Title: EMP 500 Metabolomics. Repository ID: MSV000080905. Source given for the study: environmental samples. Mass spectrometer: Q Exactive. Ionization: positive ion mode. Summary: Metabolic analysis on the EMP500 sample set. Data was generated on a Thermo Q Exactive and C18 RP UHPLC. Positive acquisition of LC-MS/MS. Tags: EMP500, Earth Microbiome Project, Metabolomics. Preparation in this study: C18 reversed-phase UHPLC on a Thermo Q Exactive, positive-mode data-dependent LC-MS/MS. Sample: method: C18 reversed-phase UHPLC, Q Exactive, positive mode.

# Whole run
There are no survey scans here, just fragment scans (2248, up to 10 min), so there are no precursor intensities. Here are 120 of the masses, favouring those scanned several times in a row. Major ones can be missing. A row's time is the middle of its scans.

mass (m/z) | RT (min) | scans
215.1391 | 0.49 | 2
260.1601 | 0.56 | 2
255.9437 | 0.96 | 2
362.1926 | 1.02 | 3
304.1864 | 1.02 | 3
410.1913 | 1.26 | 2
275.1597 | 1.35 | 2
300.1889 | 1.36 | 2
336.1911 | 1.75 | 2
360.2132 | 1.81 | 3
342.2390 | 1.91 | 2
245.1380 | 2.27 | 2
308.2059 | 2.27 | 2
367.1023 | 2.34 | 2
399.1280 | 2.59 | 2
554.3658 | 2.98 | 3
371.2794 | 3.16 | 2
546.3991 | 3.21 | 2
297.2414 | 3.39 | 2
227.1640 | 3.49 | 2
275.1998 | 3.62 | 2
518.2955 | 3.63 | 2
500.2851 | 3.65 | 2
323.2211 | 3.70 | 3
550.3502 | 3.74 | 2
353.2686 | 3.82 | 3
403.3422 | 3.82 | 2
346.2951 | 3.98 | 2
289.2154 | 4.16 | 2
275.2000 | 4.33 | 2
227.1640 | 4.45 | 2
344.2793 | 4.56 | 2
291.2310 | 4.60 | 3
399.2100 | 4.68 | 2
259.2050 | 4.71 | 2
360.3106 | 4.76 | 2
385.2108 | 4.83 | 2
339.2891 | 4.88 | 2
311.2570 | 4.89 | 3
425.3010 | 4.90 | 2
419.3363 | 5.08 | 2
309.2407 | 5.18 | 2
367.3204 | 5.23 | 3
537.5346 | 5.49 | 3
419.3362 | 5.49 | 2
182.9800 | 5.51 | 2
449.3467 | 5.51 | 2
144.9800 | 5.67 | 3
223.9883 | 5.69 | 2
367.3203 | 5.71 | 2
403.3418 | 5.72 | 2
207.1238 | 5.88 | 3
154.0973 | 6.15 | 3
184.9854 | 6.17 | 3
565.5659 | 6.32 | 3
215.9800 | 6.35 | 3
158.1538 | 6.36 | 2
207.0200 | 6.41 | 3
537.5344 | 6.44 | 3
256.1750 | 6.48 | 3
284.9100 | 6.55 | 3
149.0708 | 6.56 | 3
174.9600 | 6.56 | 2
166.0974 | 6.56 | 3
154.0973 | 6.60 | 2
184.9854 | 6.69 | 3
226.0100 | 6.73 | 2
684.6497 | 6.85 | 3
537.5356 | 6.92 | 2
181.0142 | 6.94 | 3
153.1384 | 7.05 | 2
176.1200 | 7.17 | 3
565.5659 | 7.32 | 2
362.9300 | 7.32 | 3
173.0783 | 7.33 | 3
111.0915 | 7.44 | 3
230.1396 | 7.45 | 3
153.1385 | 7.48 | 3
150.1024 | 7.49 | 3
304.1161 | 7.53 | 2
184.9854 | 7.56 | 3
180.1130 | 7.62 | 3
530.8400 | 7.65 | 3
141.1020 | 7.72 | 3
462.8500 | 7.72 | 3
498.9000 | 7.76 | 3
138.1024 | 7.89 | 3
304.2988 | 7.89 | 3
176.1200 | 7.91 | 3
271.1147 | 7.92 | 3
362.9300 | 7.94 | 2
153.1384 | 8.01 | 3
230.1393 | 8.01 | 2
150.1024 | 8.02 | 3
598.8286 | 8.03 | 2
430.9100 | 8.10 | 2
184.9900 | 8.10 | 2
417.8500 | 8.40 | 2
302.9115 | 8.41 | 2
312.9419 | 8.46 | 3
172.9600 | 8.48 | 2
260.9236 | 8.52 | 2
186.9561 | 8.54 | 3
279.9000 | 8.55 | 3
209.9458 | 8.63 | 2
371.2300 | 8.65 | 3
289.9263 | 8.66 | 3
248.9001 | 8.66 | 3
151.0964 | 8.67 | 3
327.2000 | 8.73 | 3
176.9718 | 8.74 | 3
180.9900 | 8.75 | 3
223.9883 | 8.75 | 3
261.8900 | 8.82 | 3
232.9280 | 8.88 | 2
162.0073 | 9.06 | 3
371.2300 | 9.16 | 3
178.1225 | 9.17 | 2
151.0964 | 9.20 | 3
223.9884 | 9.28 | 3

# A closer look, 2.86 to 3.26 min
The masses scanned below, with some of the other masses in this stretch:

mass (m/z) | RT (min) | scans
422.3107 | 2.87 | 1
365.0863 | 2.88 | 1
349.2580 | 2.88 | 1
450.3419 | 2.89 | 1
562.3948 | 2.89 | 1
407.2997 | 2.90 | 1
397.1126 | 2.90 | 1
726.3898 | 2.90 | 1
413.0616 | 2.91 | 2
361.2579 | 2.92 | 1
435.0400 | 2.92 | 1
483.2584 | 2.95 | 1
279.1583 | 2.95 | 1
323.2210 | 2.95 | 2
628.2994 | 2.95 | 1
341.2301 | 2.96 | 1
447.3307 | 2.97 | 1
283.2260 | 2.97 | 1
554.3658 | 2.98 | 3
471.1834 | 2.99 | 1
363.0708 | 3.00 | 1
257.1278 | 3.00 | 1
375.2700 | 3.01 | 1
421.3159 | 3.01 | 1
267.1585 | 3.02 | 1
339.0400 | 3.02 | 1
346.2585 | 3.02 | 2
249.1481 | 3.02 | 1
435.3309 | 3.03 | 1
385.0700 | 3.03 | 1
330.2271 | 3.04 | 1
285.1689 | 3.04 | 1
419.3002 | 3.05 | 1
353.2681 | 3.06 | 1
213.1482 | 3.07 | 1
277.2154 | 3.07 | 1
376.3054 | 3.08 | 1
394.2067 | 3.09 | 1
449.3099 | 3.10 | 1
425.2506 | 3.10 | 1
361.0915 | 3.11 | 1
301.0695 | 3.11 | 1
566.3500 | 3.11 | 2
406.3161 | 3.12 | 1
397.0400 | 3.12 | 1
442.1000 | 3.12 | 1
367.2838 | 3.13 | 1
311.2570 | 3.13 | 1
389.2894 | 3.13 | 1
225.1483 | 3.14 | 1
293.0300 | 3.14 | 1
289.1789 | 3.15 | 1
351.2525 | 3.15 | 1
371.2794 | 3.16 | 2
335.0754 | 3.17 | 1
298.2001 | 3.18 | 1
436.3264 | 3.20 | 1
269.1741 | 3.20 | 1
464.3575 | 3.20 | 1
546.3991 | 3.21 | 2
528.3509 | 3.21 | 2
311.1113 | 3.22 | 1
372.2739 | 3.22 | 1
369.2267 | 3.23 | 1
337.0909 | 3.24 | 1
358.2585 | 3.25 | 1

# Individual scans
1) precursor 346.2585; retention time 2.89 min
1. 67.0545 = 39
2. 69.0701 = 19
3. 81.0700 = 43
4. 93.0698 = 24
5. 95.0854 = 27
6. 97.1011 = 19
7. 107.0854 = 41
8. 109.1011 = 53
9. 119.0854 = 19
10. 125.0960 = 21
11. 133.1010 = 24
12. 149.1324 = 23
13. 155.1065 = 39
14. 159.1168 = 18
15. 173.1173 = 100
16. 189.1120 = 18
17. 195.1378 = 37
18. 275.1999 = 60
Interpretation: Ion C18H36NO5+, likely [M+NH4]+ of C18H32O5; structure open. Class: Fatty Acyls.
Peak formulas, by exact mass:
- 275.1999 = C18H27O2+
- 189.1120 = C9H17O4+ loss of C9H19NO
- 173.1173 = C9H17O3+ loss of C9H19NO2
- 159.1168 = C12H15+
- 155.1065 = C9H15O2+ loss of C9H21NO3
- 149.1324 = C11H17+
- 133.1010 = C10H13+
- 125.0960 = C8H13O+
- 119.0854 = C9H11+
- 109.1011 = C8H13+
- 107.0854 = C8H11+
- 97.1011 = C7H13+
- 95.0854 = C7H11+
- 93.0698 = C7H9+
- 81.0700 = C6H9+
- 69.0701 = C5H9+
- 67.0545 = C5H7+

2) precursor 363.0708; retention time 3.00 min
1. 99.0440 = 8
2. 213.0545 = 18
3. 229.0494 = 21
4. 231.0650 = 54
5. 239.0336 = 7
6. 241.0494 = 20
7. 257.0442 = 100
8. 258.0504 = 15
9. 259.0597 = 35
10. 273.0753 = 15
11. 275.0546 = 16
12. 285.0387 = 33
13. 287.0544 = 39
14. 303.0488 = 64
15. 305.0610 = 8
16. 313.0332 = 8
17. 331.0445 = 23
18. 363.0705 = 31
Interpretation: Ion formula probably C17H15O9+.
Peak formulas, by exact mass:
- 363.0705 = precursor
- 331.0445 = C16H11O8+ loss of CH4O
- 313.0332 = C16H9O7+
- 303.0488 = C15H11O7+ loss of C2H4O2
- 287.0544 = C15H11O6+ loss of C2H4O3
- 285.0387 = C15H9O6+ loss of C2H6O3
- 275.0546 = C14H11O6+ loss of C3H4O3
- 273.0753 = C15H13O5+ loss of C2H2O4
- 259.0597 = C14H11O5+ loss of C3H4O4
- 257.0442 = C14H9O5+ loss of C3H6O4
- 241.0494 = C14H9O4+ loss of C3H6O5
- 231.0650 = C13H11O4+ loss of C4H4O5
- 229.0494 = C13H9O4+ loss of C4H6O5
- 213.0545 = C13H9O3+ loss of C4H6O6
- 99.0440 = C5H7O2+

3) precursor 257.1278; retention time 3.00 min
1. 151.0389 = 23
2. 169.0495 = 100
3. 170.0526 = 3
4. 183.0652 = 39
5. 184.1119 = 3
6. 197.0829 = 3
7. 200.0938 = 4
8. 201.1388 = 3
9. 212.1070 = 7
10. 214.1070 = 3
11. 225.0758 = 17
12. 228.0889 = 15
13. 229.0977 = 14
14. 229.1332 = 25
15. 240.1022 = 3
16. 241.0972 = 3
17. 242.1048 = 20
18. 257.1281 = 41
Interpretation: Composition C15H17N2O2+; not identified further. Much of the strong signal is not assigned to this ion.

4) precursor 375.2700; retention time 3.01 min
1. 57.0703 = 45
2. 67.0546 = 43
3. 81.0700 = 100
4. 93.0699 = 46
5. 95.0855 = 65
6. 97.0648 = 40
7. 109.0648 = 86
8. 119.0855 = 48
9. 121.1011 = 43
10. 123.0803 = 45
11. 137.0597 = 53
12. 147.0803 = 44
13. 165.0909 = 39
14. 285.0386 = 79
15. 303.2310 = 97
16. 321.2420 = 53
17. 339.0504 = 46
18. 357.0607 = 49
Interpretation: Small ions: 121.1011 C9H13+, 119.0855 C9H11+, 109.0648 C7H9O+, 97.0648 C6H9O+, 95.0855 C7H11+, 93.0699 C7H9+, 81.0700 C6H9+, 67.0546 C5H7+, 57.0703 C4H9+.

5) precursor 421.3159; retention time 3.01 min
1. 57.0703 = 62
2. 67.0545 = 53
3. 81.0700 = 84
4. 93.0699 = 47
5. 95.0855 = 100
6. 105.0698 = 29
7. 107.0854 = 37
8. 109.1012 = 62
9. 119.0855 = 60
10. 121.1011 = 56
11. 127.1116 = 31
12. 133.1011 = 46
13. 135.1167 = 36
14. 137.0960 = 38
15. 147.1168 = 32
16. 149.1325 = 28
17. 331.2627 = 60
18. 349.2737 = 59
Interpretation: Formula candidates: C22H45O7+, score 0.82. If right, neutral C22H44O7, [M+H]+. Under C22H45O7+: fragments: 349.2737 C22H37O3+, 331.2627 C22H35O2+, 149.1325 C11H17+, 147.1168 C11H15+, 137.0960 C9H13O+, 135.1167 C10H15+, 133.1011 C10H13+, 127.1116 C8H15O+, 121.1011 C9H13+, 119.0855 C9H11+, 109.1012 C8H13+, 107.0854 C8H11+, 105.0698 C8H9+, 95.0855 C7H11+, 93.0699 C7H9+, 81.0700 C6H9+, 67.0545 C5H7+, 57.0703 C4H9+.

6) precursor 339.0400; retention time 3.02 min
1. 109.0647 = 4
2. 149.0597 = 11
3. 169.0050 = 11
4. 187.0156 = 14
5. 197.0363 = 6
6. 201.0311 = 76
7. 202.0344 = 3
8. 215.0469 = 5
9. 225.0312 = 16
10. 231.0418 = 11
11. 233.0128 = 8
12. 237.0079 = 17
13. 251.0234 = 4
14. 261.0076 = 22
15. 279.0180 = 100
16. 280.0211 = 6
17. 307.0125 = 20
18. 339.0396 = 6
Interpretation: Likely metal adduct ion.

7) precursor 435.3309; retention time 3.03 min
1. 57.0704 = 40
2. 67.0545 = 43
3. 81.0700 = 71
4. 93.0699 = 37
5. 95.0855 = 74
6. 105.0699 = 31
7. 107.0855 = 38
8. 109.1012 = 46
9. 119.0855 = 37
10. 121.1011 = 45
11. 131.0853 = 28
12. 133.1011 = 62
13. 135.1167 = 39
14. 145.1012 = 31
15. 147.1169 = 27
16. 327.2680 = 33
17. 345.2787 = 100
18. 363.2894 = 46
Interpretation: Formula candidates: C23H47O7+, score 0.68. If right, neutral C23H46O7, [M+H]+. Under C23H47O7+: assigned product ions: 363.2894 C23H39O3+, 345.2787 C23H37O2+, 147.1169 C11H15+, 145.1012 C11H13+, 135.1167 C10H15+, 133.1011 C10H13+, 131.0853 C10H11+, 121.1011 C9H13+, 119.0855 C9H11+, 109.1012 C8H13+, 107.0855 C8H11+, 105.0699 C8H9+, 95.0855 C7H11+, 93.0699 C7H9+, 81.0700 C6H9+, 67.0545 C5H7+, 57.0704 C4H9+.

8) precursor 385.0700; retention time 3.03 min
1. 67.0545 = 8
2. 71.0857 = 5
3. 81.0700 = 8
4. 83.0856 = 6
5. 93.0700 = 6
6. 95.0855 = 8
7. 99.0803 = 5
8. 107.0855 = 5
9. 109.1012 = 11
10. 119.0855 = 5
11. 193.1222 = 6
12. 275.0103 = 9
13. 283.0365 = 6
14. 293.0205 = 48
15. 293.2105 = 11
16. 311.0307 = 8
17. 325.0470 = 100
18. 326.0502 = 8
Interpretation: Small ions: 119.0855 C9H11+, 109.1012 C8H13+, 107.0855 C8H11+, 95.0855 C7H11+, 93.0700 C7H9+, 83.0856 C6H11+, 81.0700 C6H9+, 71.0857 C5H11+, 67.0545 C5H7+.

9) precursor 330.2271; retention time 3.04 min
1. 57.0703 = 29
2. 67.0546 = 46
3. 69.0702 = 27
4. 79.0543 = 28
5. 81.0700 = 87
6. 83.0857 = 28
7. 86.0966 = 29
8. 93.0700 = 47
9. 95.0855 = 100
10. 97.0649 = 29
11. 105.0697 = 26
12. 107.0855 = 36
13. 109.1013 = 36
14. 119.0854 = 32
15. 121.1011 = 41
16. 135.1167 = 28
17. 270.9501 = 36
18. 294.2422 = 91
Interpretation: Small ions: 135.1167 C10H15+, 121.1011 C9H13+, 119.0854 C9H11+, 109.1013 C8H13+, 107.0855 C8H11+, 105.0697 C8H9+, 97.0649 C6H9O+, 95.0855 C7H11+, 93.0700 C7H9+, 86.0966 C5H12N+, 83.0857 C6H11+, 81.0700 C6H9+, 79.0543 C6H7+, 69.0702 C5H9+, 67.0546 C5H7+, 57.0703 C4H9+. Possible markers: 86.0966 (leucine or isoleucine immonium).

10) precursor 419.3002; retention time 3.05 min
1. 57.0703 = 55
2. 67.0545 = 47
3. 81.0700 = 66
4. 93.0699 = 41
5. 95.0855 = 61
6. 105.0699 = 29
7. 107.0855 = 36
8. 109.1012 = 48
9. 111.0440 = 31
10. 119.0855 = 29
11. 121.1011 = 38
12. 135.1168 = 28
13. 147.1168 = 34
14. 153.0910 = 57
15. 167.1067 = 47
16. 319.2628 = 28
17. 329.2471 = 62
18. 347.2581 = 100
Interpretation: Formula candidates: C22H43O7+, score 0.82. If right, neutral C22H42O7, [M+H]+. Under C22H43O7+: fragment formulas: 347.2581 C22H35O3+, 329.2471 C22H33O2+, 319.2628 C21H35O2+, 167.1067 C10H15O2+, 153.0910 C9H13O2+, 147.1168 C11H15+, 135.1168 C10H15+, 121.1011 C9H13+, 119.0855 C9H11+, 111.0440 C6H7O2+, 109.1012 C8H13+, 107.0855 C8H11+, 105.0699 C8H9+, 95.0855 C7H11+, 93.0699 C7H9+, 81.0700 C6H9+, 67.0545 C5H7+, 57.0703 C4H9+.

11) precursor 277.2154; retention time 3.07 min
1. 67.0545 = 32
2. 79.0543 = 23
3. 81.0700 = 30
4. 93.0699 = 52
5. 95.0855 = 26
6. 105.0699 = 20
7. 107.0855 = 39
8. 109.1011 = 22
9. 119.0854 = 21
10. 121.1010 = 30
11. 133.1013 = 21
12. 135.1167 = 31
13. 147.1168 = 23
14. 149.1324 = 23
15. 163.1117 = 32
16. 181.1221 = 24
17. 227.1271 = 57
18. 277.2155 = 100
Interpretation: Composition C18H29O2+; not identified further. May be an in-source fragment.
Peak formulas, by exact mass:
- 277.2155 = precursor
- 181.1221 = C11H17O2+ loss of C7H12
- 163.1117 = C11H15O+ loss of C7H14O
- 149.1324 = C11H17+ loss of C7H12O2
- 147.1168 = C11H15+ loss of C7H14O2
- 135.1167 = C10H15+ loss of C8H14O2
- 133.1013 = C10H13+ loss of C8H16O2
- 121.1010 = C9H13+ loss of C9H16O2
- 119.0854 = C9H11+ loss of C9H18O2
- 109.1011 = C8H13+ loss of C10H16O2
- 107.0855 = C8H11+ loss of C10H18O2
- 105.0699 = C8H9+ loss of C10H20O2
- 95.0855 = C7H11+ loss of C11H18O2
- 93.0699 = C7H9+ loss of C11H20O2
- 81.0700 = C6H9+ loss of C12H20O2
- 79.0543 = C6H7+ loss of C12H22O2
- 67.0545 = C5H7+

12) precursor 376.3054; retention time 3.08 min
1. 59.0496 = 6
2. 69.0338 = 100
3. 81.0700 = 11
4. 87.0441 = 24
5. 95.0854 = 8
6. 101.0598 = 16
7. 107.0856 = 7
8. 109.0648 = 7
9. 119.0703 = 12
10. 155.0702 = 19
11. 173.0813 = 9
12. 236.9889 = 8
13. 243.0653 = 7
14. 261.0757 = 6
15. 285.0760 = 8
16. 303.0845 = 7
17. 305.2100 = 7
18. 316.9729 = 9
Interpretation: Ion C20H42NO5+, likely [M+NH4]+ of C20H38O5; structure open.
Peak formulas, by exact mass:
- 173.0813 = C8H13O4+
- 155.0702 = C8H11O3+
- 119.0703 = C5H11O3+
- 109.0648 = C7H9O+
- 107.0856 = C8H11+
- 101.0598 = C5H9O2+
- 95.0854 = C7H11+
- 87.0441 = C4H7O2+
- 81.0700 = C6H9+
- 69.0338 = C4H5O+
- 59.0496 = C3H7O+

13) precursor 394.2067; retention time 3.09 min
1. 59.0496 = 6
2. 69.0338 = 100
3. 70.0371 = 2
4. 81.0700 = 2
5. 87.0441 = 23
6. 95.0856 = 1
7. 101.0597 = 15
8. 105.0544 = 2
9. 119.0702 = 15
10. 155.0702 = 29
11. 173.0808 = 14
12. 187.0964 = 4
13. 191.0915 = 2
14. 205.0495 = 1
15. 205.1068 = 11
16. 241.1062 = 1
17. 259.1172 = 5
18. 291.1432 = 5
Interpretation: Ion C17H32NO9+, likely [M+NH4]+ of C17H28O9; structure open. Class: Carboxylic acids and derivatives.
Peak formulas, by exact mass:
- 291.1432 = C13H23O7+ loss of C4H9NO2
- 259.1172 = C12H19O6+ loss of C5H13NO3
- 205.1068 = C9H17O5+ loss of C8H15NO4
- 187.0964 = C9H15O4+
- 173.0808 = C8H13O4+
- 155.0702 = C8H11O3+
- 119.0702 = C5H11O3+
- 101.0597 = C5H9O2+
- 87.0441 = C4H7O2+
- 69.0338 = C4H5O+
- 59.0496 = C3H7O+
Candidates for C17H28O9 [M+NH4]+, with the chance of each:
- COC(=O)CC(C)OC(=O)CC(C)OC(=O)CC(C)OC(=O)CC(C)O (in silico): 0.18
- other: 0.82

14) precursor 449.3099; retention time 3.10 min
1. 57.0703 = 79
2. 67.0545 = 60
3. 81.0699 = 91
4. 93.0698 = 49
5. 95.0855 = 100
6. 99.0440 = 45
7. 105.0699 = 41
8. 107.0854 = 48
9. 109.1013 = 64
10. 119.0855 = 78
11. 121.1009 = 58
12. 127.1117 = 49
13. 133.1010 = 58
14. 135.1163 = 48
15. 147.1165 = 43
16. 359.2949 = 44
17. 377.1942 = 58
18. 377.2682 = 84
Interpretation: Formula candidates: C23H45O8+, score 0.65. If right, neutral C23H44O8, [M+H]+. Under C23H45O8+: fragments: 377.2682 C23H37O4+, 147.1165 C11H15+, 135.1163 C10H15+, 133.1010 C10H13+, 127.1117 C8H15O+, 121.1009 C9H13+, 119.0855 C9H11+, 109.1013 C8H13+, 107.0854 C8H11+, 105.0699 C8H9+, 99.0440 C5H7O2+, 95.0855 C7H11+, 93.0698 C7H9+, 81.0699 C6H9+, 67.0545 C5H7+, 57.0703 C4H9+.

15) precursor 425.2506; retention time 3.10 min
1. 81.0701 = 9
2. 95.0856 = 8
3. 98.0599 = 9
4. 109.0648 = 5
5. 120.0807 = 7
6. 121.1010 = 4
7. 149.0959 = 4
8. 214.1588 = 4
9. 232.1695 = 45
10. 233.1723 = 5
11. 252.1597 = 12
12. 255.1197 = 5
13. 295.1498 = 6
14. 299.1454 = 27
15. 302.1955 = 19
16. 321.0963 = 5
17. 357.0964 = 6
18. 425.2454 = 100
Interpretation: Small ions: 121.1010 C9H13+, 120.0807 C8H10N+, 95.0856 C7H11+, 81.0701 C6H9+. Possible markers: 120.0807 (phenylalanine immonium).

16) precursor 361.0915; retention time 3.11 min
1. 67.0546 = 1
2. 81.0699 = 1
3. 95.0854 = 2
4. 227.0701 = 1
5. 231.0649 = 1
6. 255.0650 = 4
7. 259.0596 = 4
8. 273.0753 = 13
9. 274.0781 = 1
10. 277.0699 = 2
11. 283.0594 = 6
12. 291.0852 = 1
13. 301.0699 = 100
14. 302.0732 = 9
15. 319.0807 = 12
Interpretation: Composition C18H17O8+; not identified further.
Peak formulas, by exact mass:
- 319.0807 = C16H15O7+ loss of C2H2O
- 301.0699 = C16H13O6+ loss of C2H4O2
- 283.0594 = C16H11O5+ loss of C2H6O3
- 273.0753 = C15H13O5+ loss of C3H4O3
- 255.0650 = C15H11O4+ loss of C3H6O4

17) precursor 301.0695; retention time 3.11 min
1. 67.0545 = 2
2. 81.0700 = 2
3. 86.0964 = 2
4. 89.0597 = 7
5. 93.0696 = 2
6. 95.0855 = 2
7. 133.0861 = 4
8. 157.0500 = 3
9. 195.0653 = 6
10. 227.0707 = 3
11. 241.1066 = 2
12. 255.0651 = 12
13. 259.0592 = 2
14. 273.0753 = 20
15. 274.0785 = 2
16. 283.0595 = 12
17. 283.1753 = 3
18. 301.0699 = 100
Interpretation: Mass differences fit H2O to 283.0595, CO to 273.0753, CH2O2 to 255.0651, C2H2O3 to 227.0707. Small ions: 133.0861 C6H13O3+, 95.0855 C7H11+, 93.0696 C7H9+, 89.0597 C4H9O2+, 86.0964 C5H12N+, 81.0700 C6H9+, 67.0545 C5H7+. Possible markers: 133.0861 (polyethylene glycol unit), 89.0597 (polyethylene glycol unit).

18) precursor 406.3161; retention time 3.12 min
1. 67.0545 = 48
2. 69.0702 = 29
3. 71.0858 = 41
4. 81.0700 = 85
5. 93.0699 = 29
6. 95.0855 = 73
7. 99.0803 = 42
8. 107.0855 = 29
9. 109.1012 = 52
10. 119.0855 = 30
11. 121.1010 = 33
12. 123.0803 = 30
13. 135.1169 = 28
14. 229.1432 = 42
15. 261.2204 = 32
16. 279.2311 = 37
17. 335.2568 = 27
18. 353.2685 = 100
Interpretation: Ion C21H44NO6+, likely [M+NH4]+ of C21H40O6; structure open. Class: Fatty Acyls.
Peak formulas, by exact mass:
- 353.2685 = C21H37O4+ loss of 2 H2O + NH3
- 335.2568 = C21H35O3+
- 279.2311 = C18H31O2+
- 261.2204 = C18H29O+
- 135.1169 = C10H15+
- 123.0803 = C8H11O+
- 121.1010 = C9H13+
- 119.0855 = C9H11+
- 109.1012 = C8H13+
- 107.0855 = C8H11+
- 99.0803 = C6H11O+
- 95.0855 = C7H11+
- 93.0699 = C7H9+
- 81.0700 = C6H9+
- 71.0858 = C5H11+
- 69.0702 = C5H9+
- 67.0545 = C5H7+

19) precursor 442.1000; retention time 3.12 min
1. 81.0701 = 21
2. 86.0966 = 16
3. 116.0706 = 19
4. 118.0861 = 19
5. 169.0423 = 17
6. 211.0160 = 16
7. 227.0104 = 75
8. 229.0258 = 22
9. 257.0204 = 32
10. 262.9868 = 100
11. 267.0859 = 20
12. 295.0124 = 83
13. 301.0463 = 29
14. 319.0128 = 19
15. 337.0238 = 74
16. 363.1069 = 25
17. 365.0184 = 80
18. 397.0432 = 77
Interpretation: Mass differences fit C2H7N to 397.0432. Small ions: 118.0861 C5H12NO2+, 116.0706 C5H10NO2+, 86.0966 C5H12N+, 81.0701 C6H9+. Possible markers: 86.0966 (leucine or isoleucine immonium).

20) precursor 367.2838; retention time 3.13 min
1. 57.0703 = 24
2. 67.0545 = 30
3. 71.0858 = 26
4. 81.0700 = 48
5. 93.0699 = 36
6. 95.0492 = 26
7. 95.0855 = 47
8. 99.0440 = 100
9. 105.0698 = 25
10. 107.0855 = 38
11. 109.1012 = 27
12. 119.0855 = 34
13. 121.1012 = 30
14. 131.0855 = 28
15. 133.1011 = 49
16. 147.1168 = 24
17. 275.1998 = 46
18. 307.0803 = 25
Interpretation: Likely the lipid FA 22:3;O2 (C22H38O4, [M+H]+).
Peak formulas, by exact mass:
- 147.1168 = C11H15+
- 133.1011 = C10H13+
- 131.0855 = C10H11+
- 121.1012 = C9H13+
- 119.0855 = C9H11+
- 109.1012 = C8H13+
- 107.0855 = C8H11+
- 105.0698 = C8H9+
- 99.0440 = C5H7O2+
- 95.0855 = C7H11+
- 95.0492 = C6H7O+
- 93.0699 = C7H9+
- 81.0700 = C6H9+
- 71.0858 = C5H11+
- 67.0545 = C5H7+
- 57.0703 = C4H9+

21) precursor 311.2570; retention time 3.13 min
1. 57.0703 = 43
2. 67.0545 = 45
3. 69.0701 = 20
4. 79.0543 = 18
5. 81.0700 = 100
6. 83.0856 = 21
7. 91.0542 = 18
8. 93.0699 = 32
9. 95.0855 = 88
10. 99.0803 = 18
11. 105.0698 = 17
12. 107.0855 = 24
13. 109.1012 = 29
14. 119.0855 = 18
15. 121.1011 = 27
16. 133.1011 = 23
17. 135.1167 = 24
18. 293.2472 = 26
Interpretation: Composition C19H35O3+; not identified further.
Peak formulas, by exact mass:
- 293.2472 = C19H33O2+ loss of H2O
- 135.1167 = C10H15+ loss of C9H20O3
- 133.1011 = C10H13+
- 121.1011 = C9H13+ loss of C10H22O3
- 119.0855 = C9H11+
- 109.1012 = C8H13+
- 107.0855 = C8H11+
- 105.0698 = C8H9+
- 99.0803 = C6H11O+
- 95.0855 = C7H11+
- 93.0699 = C7H9+
- 91.0542 = C7H7+
- 83.0856 = C6H11+
- 81.0700 = C6H9+
- 79.0543 = C6H7+
- 69.0701 = C5H9+
- 67.0545 = C5H7+
- 57.0703 = C4H9+

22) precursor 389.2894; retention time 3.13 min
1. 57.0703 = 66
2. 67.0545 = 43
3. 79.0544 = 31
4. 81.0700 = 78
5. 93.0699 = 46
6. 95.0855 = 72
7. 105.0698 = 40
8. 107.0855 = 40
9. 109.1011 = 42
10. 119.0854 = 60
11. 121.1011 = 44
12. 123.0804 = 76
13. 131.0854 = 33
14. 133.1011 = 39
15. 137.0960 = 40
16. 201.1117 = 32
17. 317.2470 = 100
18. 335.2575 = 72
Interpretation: Elutes with scan 18, and the two masses fit one molecule, C21H40O6, as [M+NH4]+ there and [M+H]+ here. From this scan alone: Formula candidates: C21H41O6+, score 0.84. If right, neutral C21H40O6, [M+H]+. Under C21H41O6+: fragment formulas: 335.2575 C21H35O3+, 317.2470 C21H33O2+, 201.1117 C10H17O4+, 137.0960 C9H13O+, 133.1011 C10H13+, 131.0854 C10H11+, 123.0804 C8H11O+, 121.1011 C9H13+, 119.0854 C9H11+, 109.1011 C8H13+, 107.0855 C8H11+, 105.0698 C8H9+, 95.0855 C7H11+, 93.0699 C7H9+, 81.0700 C6H9+, 79.0544 C6H7+, 67.0545 C5H7+, 57.0703 C4H9+. Mass differences fit 3 H2O to 335.2575.

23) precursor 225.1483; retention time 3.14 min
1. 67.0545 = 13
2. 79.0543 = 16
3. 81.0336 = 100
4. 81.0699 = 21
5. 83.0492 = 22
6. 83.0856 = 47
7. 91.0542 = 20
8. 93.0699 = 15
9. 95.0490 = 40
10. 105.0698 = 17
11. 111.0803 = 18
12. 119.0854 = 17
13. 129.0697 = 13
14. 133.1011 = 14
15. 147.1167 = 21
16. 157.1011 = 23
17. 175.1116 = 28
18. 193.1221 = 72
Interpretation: Composition C13H21O3+; not identified further.
Peak formulas, by exact mass:
- 193.1221 = C12H17O2+ loss of CH4O
- 175.1116 = C12H15O+
- 157.1011 = C12H13+
- 147.1167 = C11H15+ loss of C2H6O3
- 133.1011 = C10H13+ loss of C3H8O3
- 129.0697 = C10H9+
- 119.0854 = C9H11+ loss of C4H10O3
- 111.0803 = C7H11O+ loss of C6H10O2
- 105.0698 = C8H9+ loss of C5H12O3
- 95.0490 = C6H7O+ loss of C7H14O2
- 93.0699 = C7H9+ loss of C6H12O3
- 91.0542 = C7H7+ loss of C6H14O3
- 83.0856 = C6H11+ loss of C7H10O3
- 83.0492 = C5H7O+ loss of C8H14O2
- 81.0699 = C6H9+ loss of C7H12O3
- 81.0336 = C5H5O+ loss of C8H16O2
- 79.0543 = C6H7+ loss of C7H14O3
- 67.0545 = C5H7+ loss of C8H14O3

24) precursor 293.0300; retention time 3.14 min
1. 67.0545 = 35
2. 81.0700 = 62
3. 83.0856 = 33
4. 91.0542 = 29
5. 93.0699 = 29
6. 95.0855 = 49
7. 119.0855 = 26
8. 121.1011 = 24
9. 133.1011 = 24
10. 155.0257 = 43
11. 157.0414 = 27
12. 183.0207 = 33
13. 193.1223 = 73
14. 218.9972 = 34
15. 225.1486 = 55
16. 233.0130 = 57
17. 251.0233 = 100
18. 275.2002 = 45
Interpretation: Small ions: 91.0542 C7H7+, 83.0856 C6H11+, 81.0700 C6H9+, 67.0545 C5H7+. Possible markers: 91.0542 (benzyl or tropylium).

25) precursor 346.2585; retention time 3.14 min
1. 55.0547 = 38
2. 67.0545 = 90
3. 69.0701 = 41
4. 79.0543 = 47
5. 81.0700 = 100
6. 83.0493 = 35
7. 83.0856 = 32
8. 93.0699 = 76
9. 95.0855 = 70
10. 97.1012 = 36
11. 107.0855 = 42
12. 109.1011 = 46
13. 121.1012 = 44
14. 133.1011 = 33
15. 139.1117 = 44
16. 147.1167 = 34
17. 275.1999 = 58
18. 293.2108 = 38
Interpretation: Composition C18H36NO5+; not identified further.
Peak formulas, by exact mass:
- 293.2108 = C18H29O3+ loss of 2 H2O + NH3
- 275.1999 = C18H27O2+
- 147.1167 = C11H15+
- 139.1117 = C9H15O+
- 133.1011 = C10H13+
- 121.1012 = C9H13+
- 109.1011 = C8H13+
- 107.0855 = C8H11+
- 97.1012 = C7H13+
- 95.0855 = C7H11+
- 93.0699 = C7H9+
- 83.0856 = C6H11+
- 83.0493 = C5H7O+
- 81.0700 = C6H9+
- 79.0543 = C6H7+
- 69.0701 = C5H9+
- 67.0545 = C5H7+
- 55.0547 = C4H7+

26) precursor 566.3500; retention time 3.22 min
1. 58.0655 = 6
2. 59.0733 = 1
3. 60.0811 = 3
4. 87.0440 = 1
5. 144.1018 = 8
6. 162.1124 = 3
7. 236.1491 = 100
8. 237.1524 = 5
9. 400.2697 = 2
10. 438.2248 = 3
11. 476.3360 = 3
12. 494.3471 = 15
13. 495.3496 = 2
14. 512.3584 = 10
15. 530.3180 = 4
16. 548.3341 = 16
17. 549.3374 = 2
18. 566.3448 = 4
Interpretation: Ion formula probably C31H52NO6S+.
Peak formulas, by exact mass:
- 566.3448 = precursor
- 494.3471 = C28H48NO6+ loss of C3H4S
- 236.1491 = C10H22NO5+
- 144.1018 = C7H14NO2+
- 58.0655 = C3H8N+

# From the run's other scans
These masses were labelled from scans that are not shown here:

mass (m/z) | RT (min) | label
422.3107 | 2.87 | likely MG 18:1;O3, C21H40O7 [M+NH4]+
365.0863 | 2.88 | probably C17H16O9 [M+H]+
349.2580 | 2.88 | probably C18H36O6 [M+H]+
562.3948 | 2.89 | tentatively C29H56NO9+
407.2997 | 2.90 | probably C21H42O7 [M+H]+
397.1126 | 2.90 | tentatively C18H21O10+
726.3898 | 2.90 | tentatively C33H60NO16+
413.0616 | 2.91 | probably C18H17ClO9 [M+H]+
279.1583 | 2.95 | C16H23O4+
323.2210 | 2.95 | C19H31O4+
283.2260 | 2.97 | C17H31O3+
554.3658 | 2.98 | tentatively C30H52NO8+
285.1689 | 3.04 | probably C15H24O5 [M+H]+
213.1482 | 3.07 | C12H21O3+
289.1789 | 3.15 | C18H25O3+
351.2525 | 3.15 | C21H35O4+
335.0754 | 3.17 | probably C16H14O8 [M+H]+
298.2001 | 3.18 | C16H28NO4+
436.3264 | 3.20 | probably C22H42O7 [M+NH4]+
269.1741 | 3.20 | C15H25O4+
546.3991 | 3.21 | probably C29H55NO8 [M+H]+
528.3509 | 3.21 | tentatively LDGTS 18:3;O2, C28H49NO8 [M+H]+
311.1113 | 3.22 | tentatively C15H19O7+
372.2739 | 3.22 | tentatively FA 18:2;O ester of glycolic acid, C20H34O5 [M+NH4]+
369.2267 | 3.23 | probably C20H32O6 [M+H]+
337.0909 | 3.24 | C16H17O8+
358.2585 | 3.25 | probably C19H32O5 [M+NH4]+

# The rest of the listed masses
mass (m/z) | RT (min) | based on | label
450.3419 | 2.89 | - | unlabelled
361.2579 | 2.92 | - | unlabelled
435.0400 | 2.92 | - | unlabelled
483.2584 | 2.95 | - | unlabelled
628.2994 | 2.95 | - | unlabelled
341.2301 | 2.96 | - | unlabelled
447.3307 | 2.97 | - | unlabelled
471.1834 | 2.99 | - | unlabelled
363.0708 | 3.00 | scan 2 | tentatively C17H15O9+
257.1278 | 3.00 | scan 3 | probably C15H17N2O2+ (the spectrum may be mixed)
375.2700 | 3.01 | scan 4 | unlabelled
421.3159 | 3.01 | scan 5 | unlabelled
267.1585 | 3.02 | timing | probably [M+H-H2O]+ of the molecule that gives 285.1689 (C15H24O5)
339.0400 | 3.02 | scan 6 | probably a metal adduct ion
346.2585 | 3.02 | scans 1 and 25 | probably C18H32O5 [M+NH4]+
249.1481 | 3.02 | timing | probably [M+H-2H2O]+ of the molecule that gives 285.1689 (C15H24O5)
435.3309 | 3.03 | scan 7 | unlabelled
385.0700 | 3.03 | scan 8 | unlabelled
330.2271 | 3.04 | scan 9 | unlabelled
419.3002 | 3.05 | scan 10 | unlabelled
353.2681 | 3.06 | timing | probably [M+H-2H2O]+ of the molecule that gives 406.3161 (C21H40O6)
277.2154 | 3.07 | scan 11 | C18H29O2+
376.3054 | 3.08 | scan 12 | probably C20H38O5 [M+NH4]+
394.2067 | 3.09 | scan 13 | probably C17H28O9 [M+NH4]+
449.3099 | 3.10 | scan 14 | unlabelled
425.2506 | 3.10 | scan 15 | unlabelled
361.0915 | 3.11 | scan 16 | C18H17O8+
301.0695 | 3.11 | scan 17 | unlabelled
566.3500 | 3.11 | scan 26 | tentatively C31H52NO6S+
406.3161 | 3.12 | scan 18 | probably C21H40O6 [M+NH4]+
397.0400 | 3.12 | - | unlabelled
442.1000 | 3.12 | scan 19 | unlabelled
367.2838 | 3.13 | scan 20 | likely FA 22:3;O2, C22H38O4 [M+H]+
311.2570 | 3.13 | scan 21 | C19H35O3+
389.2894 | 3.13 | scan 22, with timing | probably [M+H]+ of the molecule that gives 406.3161 (C21H40O6)
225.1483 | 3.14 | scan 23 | C13H21O3+
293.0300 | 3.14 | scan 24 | unlabelled
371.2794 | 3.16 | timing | probably [M+H-H2O]+ of the molecule that gives 406.3161 (C21H40O6)
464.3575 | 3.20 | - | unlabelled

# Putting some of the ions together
- At 3.04 min, 3 masses probably come from one molecule, C15H24O5: 285.1689 [M+H]+, 267.1585 [M+H-H2O]+ and 249.1481 [M+H-2H2O]+.
- At 3.12 min, 4 masses probably come from one molecule, C21H40O6: 406.3161 [M+NH4]+, 389.2894 [M+H]+, 371.2794 [M+H-H2O]+ and 353.2681 [M+H-2H2O]+.